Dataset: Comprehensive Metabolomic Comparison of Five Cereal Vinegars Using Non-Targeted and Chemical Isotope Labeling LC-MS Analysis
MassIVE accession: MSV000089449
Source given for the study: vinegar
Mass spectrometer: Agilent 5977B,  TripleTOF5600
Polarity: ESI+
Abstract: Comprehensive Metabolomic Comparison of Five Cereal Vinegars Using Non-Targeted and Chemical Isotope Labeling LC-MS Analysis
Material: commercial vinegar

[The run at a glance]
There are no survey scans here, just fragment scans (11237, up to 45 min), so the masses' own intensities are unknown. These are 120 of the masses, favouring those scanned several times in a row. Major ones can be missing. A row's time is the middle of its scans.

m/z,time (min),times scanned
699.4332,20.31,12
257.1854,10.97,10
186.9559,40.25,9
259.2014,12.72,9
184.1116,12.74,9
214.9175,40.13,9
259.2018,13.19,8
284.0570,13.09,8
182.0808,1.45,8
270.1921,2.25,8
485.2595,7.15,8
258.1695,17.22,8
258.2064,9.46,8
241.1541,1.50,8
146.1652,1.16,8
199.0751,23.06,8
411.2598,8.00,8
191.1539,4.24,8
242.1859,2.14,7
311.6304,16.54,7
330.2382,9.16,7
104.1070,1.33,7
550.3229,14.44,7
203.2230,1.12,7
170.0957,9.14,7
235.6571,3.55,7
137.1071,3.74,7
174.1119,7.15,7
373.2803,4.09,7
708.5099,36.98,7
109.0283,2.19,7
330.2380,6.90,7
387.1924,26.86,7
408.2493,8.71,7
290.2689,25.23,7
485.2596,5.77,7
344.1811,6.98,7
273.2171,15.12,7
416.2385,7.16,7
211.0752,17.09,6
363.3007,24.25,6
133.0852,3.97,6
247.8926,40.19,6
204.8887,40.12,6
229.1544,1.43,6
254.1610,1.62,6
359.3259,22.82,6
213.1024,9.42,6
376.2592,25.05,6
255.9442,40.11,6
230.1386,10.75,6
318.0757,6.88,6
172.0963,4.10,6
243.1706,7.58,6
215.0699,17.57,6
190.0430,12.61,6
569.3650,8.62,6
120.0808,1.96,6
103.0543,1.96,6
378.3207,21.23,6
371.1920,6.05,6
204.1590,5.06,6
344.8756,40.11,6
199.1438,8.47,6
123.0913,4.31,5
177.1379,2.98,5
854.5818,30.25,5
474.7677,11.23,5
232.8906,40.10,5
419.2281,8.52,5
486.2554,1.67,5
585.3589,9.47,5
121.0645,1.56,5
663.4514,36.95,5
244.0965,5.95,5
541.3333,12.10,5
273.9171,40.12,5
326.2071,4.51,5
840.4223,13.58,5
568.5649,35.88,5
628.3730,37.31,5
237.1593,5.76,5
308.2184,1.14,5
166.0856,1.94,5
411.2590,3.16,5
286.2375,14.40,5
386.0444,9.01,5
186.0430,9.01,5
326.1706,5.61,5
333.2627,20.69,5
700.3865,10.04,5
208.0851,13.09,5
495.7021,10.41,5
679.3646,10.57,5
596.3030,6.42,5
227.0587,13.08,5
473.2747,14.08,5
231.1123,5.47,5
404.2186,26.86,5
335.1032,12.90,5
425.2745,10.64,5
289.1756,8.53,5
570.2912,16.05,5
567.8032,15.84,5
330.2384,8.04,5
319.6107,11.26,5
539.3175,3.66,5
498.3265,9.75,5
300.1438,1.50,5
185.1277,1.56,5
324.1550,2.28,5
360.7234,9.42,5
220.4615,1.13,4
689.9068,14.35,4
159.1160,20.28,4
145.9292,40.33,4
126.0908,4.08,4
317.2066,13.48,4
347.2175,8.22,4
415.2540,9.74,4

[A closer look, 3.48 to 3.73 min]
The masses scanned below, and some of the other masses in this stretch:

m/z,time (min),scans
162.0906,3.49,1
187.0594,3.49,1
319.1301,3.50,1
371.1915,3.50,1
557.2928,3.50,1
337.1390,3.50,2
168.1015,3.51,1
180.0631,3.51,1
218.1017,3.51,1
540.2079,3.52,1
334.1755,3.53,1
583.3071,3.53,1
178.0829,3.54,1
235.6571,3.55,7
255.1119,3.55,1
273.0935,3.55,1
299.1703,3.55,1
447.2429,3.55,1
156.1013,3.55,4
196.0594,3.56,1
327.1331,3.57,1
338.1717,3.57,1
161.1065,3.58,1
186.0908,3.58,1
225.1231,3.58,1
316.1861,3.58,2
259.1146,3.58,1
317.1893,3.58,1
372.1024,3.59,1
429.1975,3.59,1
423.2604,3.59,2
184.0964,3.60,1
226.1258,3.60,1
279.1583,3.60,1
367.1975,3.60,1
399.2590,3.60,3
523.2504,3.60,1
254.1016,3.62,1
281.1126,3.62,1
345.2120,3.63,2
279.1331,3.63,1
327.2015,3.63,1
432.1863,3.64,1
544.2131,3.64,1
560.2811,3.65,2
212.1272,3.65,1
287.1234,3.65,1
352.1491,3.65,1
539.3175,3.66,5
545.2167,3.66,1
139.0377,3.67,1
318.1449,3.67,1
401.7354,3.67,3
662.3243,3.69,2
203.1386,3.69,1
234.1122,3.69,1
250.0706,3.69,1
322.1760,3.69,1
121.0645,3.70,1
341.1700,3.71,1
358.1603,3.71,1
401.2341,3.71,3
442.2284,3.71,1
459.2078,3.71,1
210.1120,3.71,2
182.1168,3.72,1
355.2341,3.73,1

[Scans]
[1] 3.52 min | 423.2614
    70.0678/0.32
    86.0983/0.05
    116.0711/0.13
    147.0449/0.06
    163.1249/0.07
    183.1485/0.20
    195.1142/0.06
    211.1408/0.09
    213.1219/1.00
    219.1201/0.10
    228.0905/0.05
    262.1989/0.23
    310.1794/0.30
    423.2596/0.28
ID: Likely formula C21H34N4O5 ([M+H]+, ion C21H35N4O5+).

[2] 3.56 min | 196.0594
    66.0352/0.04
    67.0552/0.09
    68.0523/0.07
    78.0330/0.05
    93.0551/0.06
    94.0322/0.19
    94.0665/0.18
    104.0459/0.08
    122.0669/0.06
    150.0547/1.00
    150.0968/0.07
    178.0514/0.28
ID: Likely formula C9H9NO4 ([M+H]+, ion C9H10NO4+).
Peaks: 178.0514 C9H8NO3+; 150.0547 C8H8NO2+; 78.0330 C5H4N+; 67.0552 C5H7+

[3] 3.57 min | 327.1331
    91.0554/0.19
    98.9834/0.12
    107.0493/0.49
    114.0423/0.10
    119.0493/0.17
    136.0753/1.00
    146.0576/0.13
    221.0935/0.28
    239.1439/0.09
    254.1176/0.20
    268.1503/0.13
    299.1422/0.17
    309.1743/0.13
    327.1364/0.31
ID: [M+H]+ of C18H18N2O4; a weak lead is O=C1NC(Cc2ccc(O)cc2)C(=O)NC1Cc1ccc(O)cc1 or something close to it. Likely class: Carboxylic acids and derivatives.
Ranked candidates for C18H18N2O4 [M+H]+: 42% O=C1NC(Cc2ccc(O)cc2)C(=O)NC1Cc1ccc(O)cc1; 58% none of these
Peaks: 327.1364 C18H19N2O4+ precursor; 254.1176 C16H16NO2+; 239.1439 C17H19O+; 221.0935 C11H13N2O3+; 136.0753 C8H10NO+; 119.0493 C8H7O+; 107.0493 C7H7O+; 91.0554 C7H7+

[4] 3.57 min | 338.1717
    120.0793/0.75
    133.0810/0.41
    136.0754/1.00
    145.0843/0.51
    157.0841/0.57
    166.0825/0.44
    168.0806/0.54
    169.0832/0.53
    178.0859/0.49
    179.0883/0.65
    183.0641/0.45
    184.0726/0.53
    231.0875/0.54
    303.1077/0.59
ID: Formula: undetermined. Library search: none.

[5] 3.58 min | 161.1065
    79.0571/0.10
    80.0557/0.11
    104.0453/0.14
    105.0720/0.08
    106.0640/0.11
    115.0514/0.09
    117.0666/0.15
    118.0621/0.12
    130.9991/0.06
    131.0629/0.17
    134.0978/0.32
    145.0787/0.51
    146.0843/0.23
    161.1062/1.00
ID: Ion formula C10H13N2+; adduct and structure open. This scan alone may not settle the call.

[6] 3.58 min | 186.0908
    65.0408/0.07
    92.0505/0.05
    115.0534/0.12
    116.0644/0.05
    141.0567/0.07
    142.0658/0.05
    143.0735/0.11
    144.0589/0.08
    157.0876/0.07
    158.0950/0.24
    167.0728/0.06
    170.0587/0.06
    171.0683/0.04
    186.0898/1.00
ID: Low-mass fragments fit 142.0658 C10H8N+, 92.0505 C6H6N+. Formula: undetermined. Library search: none.

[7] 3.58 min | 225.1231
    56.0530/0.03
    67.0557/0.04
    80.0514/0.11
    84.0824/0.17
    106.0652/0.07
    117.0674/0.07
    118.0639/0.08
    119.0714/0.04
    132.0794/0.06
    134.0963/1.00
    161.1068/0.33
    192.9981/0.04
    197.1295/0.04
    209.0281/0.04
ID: Ion formula C11H17N2O3+; adduct and structure open. This ion alone may not settle the call.
Peaks: 197.1295 C10H17N2O2+; 161.1068 C10H13N2+; 134.0963 C9H12N+; 119.0714 C5H11O3+; 106.0652 C7H8N+

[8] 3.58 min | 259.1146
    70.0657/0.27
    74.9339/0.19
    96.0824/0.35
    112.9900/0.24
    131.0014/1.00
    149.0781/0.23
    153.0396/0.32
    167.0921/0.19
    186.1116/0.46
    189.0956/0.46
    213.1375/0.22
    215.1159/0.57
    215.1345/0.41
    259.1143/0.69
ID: Formula: undetermined. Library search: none.

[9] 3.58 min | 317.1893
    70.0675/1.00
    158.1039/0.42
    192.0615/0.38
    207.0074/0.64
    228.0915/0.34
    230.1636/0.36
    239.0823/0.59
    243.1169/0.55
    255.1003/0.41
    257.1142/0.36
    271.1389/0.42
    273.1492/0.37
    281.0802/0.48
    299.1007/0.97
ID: Formula: undetermined. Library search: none.

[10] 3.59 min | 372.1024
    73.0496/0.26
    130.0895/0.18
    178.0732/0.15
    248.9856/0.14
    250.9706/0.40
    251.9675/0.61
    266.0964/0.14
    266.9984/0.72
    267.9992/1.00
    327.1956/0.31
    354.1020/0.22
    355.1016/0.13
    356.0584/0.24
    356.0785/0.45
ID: Formula: undetermined. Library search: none.

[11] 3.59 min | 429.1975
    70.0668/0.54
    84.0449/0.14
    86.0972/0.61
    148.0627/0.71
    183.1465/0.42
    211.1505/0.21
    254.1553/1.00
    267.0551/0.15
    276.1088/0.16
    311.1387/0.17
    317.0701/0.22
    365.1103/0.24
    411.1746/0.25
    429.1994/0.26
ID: Low-mass fragments fit 86.0972 C5H12N+, 84.0449 C4H6NO+. Commonly read as 86.0972 (leucine or isoleucine immonium), though other structures fit. Formula: undetermined. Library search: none.

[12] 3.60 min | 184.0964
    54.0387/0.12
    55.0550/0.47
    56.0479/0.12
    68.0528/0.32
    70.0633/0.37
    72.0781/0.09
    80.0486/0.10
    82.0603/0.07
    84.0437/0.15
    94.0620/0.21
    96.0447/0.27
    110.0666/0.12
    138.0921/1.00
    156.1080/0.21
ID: Likely formula C9H13NO3 ([M+H]+, ion C9H14NO3+).
Peaks: 138.0921 C8H12NO+; 96.0447 C5H6NO+; 84.0437 C4H6NO+; 80.0486 C5H6N+; 55.0550 C4H7+

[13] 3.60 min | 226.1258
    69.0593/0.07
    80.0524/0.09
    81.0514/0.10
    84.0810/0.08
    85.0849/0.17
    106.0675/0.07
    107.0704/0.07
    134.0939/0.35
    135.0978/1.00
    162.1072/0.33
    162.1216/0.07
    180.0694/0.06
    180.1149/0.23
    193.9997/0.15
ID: Low-mass fragments fit 84.0810 C5H10N+. Formula: undetermined. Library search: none.

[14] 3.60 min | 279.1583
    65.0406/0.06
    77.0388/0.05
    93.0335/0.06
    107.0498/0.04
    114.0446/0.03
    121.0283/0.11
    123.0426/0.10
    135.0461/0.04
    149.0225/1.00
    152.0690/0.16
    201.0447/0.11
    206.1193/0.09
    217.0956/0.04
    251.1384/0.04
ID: Likely formula C16H22O4 ([M+H]+, ion C16H23O4+). Likely class: Benzene and substituted derivatives.
Peaks: 149.0225 C8H5O3+; 121.0283 C7H5O2+; 107.0498 C7H7O+; 93.0335 C6H5O+; 77.0388 C6H5+

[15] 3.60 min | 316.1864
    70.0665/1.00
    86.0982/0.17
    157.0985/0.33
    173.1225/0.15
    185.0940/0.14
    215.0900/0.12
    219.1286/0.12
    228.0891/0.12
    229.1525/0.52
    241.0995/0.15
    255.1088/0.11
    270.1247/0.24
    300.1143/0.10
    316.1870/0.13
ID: Ion formula probably C14H26N3O5+.

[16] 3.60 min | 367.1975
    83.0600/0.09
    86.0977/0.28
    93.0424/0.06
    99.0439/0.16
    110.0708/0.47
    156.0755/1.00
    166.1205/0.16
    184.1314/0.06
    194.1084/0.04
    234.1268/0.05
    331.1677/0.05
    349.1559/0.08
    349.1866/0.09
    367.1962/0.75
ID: Likely formula C17H26N4O5 ([M+H]+, ion C17H27N4O5+).

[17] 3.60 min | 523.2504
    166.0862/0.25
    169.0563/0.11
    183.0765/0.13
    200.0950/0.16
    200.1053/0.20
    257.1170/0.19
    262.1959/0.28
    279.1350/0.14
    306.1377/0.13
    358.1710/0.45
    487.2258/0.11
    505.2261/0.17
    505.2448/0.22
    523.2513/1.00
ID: Formula: undetermined. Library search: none.

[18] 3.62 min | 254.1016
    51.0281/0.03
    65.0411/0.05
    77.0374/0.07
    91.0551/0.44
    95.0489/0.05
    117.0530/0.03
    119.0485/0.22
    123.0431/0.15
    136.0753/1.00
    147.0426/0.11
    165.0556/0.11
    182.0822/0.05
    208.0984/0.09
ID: Tentatively N-Lactoyl-tyrosine (N-Lac-Tyr), CC(O)C(=O)NC(Cc1ccc(O)cc1)C(=O)O (C12H15NO5, [M+H]+). Likely class: Carboxylic acids and derivatives.
Ranked candidates for C12H15NO5 [M+H]+: 65% N-Lactoyl-tyrosine (N-Lac-Tyr), CC(O)C(=O)NC(Cc1ccc(O)cc1)C(=O)O; 35% none of these
Peaks: 208.0984 C11H14NO3+; 182.0822 C9H12NO3+; 165.0556 C9H9O3+; 136.0753 C8H10NO+; 119.0485 C8H7O+; 95.0489 C6H7O+; 91.0551 C7H7+

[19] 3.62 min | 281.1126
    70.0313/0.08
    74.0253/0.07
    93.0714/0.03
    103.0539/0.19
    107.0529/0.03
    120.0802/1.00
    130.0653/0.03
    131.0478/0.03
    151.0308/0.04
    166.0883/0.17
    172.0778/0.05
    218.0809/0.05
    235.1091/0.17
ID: Tentatively beta-aspartyl-phenylalanine, NC(CC(=O)NC(Cc1ccccc1)C(=O)O)C(=O)O (C13H16N2O5, [M+H]+).
Ranked candidates for C13H16N2O5 [M+H]+: 51% beta-aspartyl-phenylalanine, NC(CC(=O)NC(Cc1ccccc1)C(=O)O)C(=O)O; 6% Asp-Phe, NC(CC(=O)O)C(=O)NC(Cc1ccccc1)C(=O)O; 43% none of these
Peaks: 235.1091 C12H15N2O3+; 218.0809 C12H12NO3+; 120.0802 C8H10N+; 103.0539 C8H7+

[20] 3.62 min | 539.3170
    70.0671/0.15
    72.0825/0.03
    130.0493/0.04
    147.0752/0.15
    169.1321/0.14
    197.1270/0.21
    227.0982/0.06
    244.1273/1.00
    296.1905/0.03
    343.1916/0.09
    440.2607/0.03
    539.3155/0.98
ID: [M+H]+ of C25H42N6O7; a weak lead is CC(C)C(N)C(=O)N1CCCC1C(=O)NC(C(=O)N1CCCC1C(=O)NC(CCC(N)=O)C(=O)O)C(C)C or something close to it. Likely class: Carboxylic acids and derivatives.
Peaks: 539.3155 C25H43N6O7+ precursor; 343.1916 C21H27O4+; 244.1273 C8H16N6O3+•; 227.0982 C5H15N4O6+; 197.1270 C8H15N5O+•; 130.0493 C5H8NO3+

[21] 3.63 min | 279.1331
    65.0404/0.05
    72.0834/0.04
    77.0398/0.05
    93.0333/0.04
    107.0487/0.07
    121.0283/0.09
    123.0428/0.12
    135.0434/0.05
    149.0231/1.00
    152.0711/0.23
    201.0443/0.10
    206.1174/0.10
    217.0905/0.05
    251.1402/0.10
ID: Likely formula C14H18N2O4 ([M+H]+, ion C14H19N2O4+). Likely class: Carboxylic acids and derivatives.
Ranked candidates for C14H18N2O4 [M+H]+: 14% CC(C)C1NC(=O)C(Cc2ccc(O)c(O)c2)NC1=O (in silico); 86% none of these
Peaks: 251.1402 C13H19N2O3+; 206.1174 C12H16NO2+; 152.0711 C8H10NO2+; 149.0231 C8H5O3+; 135.0434 C8H7O2+; 121.0283 C7H5O2+; 107.0487 C7H7O+; 93.0333 C6H5O+; 77.0398 C6H5+

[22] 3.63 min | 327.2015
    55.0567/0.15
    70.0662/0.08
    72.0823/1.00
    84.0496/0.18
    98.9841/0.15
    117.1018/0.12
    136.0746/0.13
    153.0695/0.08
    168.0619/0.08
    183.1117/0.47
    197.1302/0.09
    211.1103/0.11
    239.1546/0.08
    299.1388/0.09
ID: Ion formula probably C15H27N4O4+. This ion alone may not settle the call.

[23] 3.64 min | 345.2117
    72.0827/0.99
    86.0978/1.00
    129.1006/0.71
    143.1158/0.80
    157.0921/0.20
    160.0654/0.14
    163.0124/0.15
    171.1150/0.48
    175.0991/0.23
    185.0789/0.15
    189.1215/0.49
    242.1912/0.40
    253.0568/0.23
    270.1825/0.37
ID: Ion formula probably C15H29N4O5+.

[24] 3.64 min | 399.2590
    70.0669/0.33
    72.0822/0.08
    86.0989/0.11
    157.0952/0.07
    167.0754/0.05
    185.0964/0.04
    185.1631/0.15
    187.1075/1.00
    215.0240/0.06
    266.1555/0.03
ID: Ion formula probably C19H35N4O5+. This scan alone may not settle the call.
Peaks: 187.1075 C8H15N2O3+; 185.0964 C13H13O+

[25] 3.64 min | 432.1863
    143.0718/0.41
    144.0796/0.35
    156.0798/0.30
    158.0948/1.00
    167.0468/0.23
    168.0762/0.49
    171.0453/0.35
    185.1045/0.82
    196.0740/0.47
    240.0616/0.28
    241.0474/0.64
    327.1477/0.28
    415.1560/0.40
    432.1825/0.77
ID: Formula: undetermined. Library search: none.

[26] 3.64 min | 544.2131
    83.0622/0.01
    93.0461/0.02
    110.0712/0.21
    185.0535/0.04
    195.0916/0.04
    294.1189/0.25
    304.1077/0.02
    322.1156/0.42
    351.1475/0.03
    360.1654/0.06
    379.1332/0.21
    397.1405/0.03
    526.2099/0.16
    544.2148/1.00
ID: Likely formula C24H29N7O8 ([M+H]+, ion C24H30N7O8+). Likely class: Polypeptides.
Peaks: 544.2148 C24H30N7O8+ precursor; 379.1332 C22H15N6O+; 322.1156 C13H16N5O5+; 195.0916 C13H11N2+; 110.0712 C5H8N3+

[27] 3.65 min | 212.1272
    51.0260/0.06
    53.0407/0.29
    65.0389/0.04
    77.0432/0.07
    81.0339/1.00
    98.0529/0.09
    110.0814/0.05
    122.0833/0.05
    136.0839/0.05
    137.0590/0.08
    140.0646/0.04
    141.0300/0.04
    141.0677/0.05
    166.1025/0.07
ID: Ion formula probably C11H18NO3+.
Peaks: 137.0590 C8H9O2+; 81.0339 C5H5O+

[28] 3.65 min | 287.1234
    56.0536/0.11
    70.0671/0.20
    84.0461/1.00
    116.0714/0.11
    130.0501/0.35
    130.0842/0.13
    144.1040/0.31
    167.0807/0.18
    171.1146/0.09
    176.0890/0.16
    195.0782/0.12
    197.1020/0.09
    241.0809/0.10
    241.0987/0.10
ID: Mass differences fit C8H13NO5 to 84.0461. Low-mass fragments fit 130.0501 C5H8NO3+, 116.0714 C5H10NO2+. Formula: undetermined. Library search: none.

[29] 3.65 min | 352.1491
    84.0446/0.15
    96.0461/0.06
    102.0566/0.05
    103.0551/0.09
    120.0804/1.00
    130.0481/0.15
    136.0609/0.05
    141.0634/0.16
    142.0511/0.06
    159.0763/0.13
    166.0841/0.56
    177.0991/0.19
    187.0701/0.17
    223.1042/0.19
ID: [M+H]+ of C16H21N3O6; a weak lead is Glu-Gly-Phe, NC(CCC(=O)O)C(=O)NCC(=O)NC(Cc1ccccc1)C(=O)O or something close to it.
Ranked candidates for C16H21N3O6 [M+H]+: 22% Glu-Gly-Phe, NC(CCC(=O)O)C(=O)NCC(=O)NC(Cc1ccccc1)C(=O)O; 6% NC(CCC(=O)NCC(=O)NC(Cc1ccccc1)C(=O)O)C(=O)O (in silico); 72% none of these
Peaks: 159.0763 C6H11N2O3+; 142.0511 C6H8NO3+; 136.0609 C4H10NO4+; 120.0804 C8H10N+; 103.0551 C8H7+; 84.0446 C4H6NO+

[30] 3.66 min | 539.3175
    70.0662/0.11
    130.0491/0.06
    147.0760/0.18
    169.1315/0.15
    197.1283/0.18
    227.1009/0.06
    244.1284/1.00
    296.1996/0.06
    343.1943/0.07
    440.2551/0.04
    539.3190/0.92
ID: [M+H]+ of C25H42N6O7; a weak lead is CC(C)C(N)C(=O)N1CCCC1C(=O)NC(C(=O)N1CCCC1C(=O)NC(CCC(N)=O)C(=O)O)C(C)C or something close to it.
Peaks: 539.3190 C25H43N6O7+ precursor; 343.1943 C10H27N6O7+; 197.1283 C10H17N2O2+; 147.0760 C5H11N2O3+; 70.0662 C4H8N+

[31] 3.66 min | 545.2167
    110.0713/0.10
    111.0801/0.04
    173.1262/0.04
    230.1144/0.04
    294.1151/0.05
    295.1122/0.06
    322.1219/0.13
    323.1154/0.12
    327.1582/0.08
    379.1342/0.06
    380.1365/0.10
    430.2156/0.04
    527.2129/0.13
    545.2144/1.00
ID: Likely formula C24H29N7O8 ([M+H]+, ion C24H30N7O8+). The selected precursor is its M+1 isotope peak.

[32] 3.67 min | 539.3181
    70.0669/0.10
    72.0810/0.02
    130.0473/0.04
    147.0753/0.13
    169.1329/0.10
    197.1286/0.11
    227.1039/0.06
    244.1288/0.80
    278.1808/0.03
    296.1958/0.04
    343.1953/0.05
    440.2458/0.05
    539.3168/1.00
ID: [M+H]+ of C25H42N6O7; a weak lead is CC(C)C(N)C(=O)N1CCCC1C(=O)NC(C(=O)N1CCCC1C(=O)NC(CCC(N)=O)C(=O)O)C(C)C or something close to it. Likely class: Carboxylic acids and derivatives.
Peaks: 539.3168 C25H43N6O7+ precursor; 343.1953 C10H27N6O7+; 244.1288 C10H18N3O4+; 197.1286 C10H17N2O2+; 169.1329 C9H17N2O+

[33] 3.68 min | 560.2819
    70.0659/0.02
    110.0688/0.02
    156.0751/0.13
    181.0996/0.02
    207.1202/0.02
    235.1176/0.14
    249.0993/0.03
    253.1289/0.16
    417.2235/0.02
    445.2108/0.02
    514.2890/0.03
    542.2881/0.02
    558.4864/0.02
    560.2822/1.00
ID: Likely formula C26H37N7O7 ([M+H]+, ion C26H38N7O7+).
Peaks: 560.2822 C26H38N7O7+ precursor; 445.2108 C22H29N4O6+; 417.2235 C20H29N6O4+; 249.0993 C11H13N4O3+; 235.1176 C10H19O6+; 70.0659 C4H8N+

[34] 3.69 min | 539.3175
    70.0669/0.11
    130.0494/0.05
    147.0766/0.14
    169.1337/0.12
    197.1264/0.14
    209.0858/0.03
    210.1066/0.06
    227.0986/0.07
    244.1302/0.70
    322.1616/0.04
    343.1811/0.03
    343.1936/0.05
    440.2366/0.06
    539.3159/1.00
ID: [M+H]+ of C25H42N6O7; a weak lead is CC(C)C(N)C(=O)N1CCCC1C(=O)NC(C(=O)N1CCCC1C(=O)NC(CCC(N)=O)C(=O)O)C(C)C or something close to it.
Peaks: 539.3159 C25H43N6O7+ precursor; 343.1936 C10H27N6O7+; 322.1616 C12H24N3O7+; 244.1302 C10H18N3O4+; 227.0986 C5H15N4O6+; 197.1264 C8H15N5O+•; 169.1337 C9H17N2O+; 147.0766 C5H11N2O3+; 130.0494 C5H8NO3+

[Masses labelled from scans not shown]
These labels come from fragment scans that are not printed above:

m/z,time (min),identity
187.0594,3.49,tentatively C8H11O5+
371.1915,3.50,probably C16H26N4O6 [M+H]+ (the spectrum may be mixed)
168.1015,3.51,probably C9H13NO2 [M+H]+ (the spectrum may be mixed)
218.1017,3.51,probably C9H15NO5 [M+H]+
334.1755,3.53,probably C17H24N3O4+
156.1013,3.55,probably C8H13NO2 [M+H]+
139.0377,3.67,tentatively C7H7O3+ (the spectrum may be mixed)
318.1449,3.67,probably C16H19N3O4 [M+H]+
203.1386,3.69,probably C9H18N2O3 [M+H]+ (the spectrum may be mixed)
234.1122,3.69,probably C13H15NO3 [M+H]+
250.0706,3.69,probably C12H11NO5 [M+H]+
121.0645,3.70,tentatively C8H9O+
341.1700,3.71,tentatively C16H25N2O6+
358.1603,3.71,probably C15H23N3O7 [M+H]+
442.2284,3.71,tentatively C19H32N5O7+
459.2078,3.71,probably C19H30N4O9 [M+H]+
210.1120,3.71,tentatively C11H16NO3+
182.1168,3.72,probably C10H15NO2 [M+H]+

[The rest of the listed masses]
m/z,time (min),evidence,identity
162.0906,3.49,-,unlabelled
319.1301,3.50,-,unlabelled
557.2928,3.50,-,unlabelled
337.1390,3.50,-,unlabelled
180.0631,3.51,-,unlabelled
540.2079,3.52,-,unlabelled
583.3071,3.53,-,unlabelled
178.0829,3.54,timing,probably [M+Na]+ of the molecule that gives 156.1013 (C8H13NO2)
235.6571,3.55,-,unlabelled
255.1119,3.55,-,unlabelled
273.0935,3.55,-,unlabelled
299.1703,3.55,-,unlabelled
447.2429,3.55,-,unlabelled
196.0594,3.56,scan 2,probably C9H9NO4 [M+H]+
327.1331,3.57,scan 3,"tentatively O=C1NC(Cc2ccc(O)cc2)C(=O)NC1Cc1ccc(O)cc1 or an isomer, C18H18N2O4 [M+H]+"
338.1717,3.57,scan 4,unlabelled
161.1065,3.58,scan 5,probably C10H13N2+
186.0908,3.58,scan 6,unlabelled
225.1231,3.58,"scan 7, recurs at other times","probably C11H17N2O3+ (perhaps background, or a peak's tail)"
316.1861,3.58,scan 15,tentatively C14H26N3O5+
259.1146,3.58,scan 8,unlabelled
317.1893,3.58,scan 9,unlabelled
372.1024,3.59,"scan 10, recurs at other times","unlabelled (perhaps background, or a peak's tail)"
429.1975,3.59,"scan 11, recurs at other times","unlabelled (perhaps background, or a peak's tail)"
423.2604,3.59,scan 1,probably C21H34N4O5 [M+H]+
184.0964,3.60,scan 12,probably C9H13NO3 [M+H]+
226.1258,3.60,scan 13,unlabelled
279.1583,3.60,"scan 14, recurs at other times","probably C16H22O4 [M+H]+ (perhaps background, or a peak's tail)"
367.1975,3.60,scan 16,probably C17H26N4O5 [M+H]+
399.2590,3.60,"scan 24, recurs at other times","tentatively C19H35N4O5+ (perhaps background, or a peak's tail)"
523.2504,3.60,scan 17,unlabelled
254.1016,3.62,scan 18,"tentatively N-Lactoyl-tyrosine (N-Lac-Tyr), C12H15NO5 [M+H]+"
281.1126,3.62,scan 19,"tentatively beta-aspartyl-phenylalanine, C13H16N2O5 [M+H]+"
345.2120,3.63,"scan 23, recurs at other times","tentatively C15H29N4O5+ (perhaps background, or a peak's tail)"
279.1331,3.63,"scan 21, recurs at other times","probably C14H18N2O4 [M+H]+ (perhaps background, or a peak's tail)"
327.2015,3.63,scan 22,tentatively C15H27N4O4+
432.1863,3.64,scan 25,unlabelled
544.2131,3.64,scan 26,probably C24H29N7O8 [M+H]+
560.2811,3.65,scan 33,probably C26H37N7O7 [M+H]+
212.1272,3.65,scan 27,tentatively C11H18NO3+
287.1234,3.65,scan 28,unlabelled
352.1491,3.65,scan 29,"tentatively Glu-Gly-Phe or an isomer, C16H21N3O6 [M+H]+"
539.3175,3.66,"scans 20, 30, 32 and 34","tentatively CC(C)C(N)C(=O)N1CCCC1C(=O)NC(C(=O)N1CCCC1C(=O)NC(CCC(N)=O)C(=O)O)C(C)C or an isomer, C25H42N6O7 [M+H]+"
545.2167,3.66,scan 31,perhaps an isotope peak of C24H30N7O8+
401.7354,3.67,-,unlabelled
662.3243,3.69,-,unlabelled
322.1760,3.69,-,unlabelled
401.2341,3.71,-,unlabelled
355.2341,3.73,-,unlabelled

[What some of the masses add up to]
- At 3.55 min, 2 masses probably come from one molecule, C8H13NO2: 156.1013 [M+H]+ and 178.0829 [M+Na]+.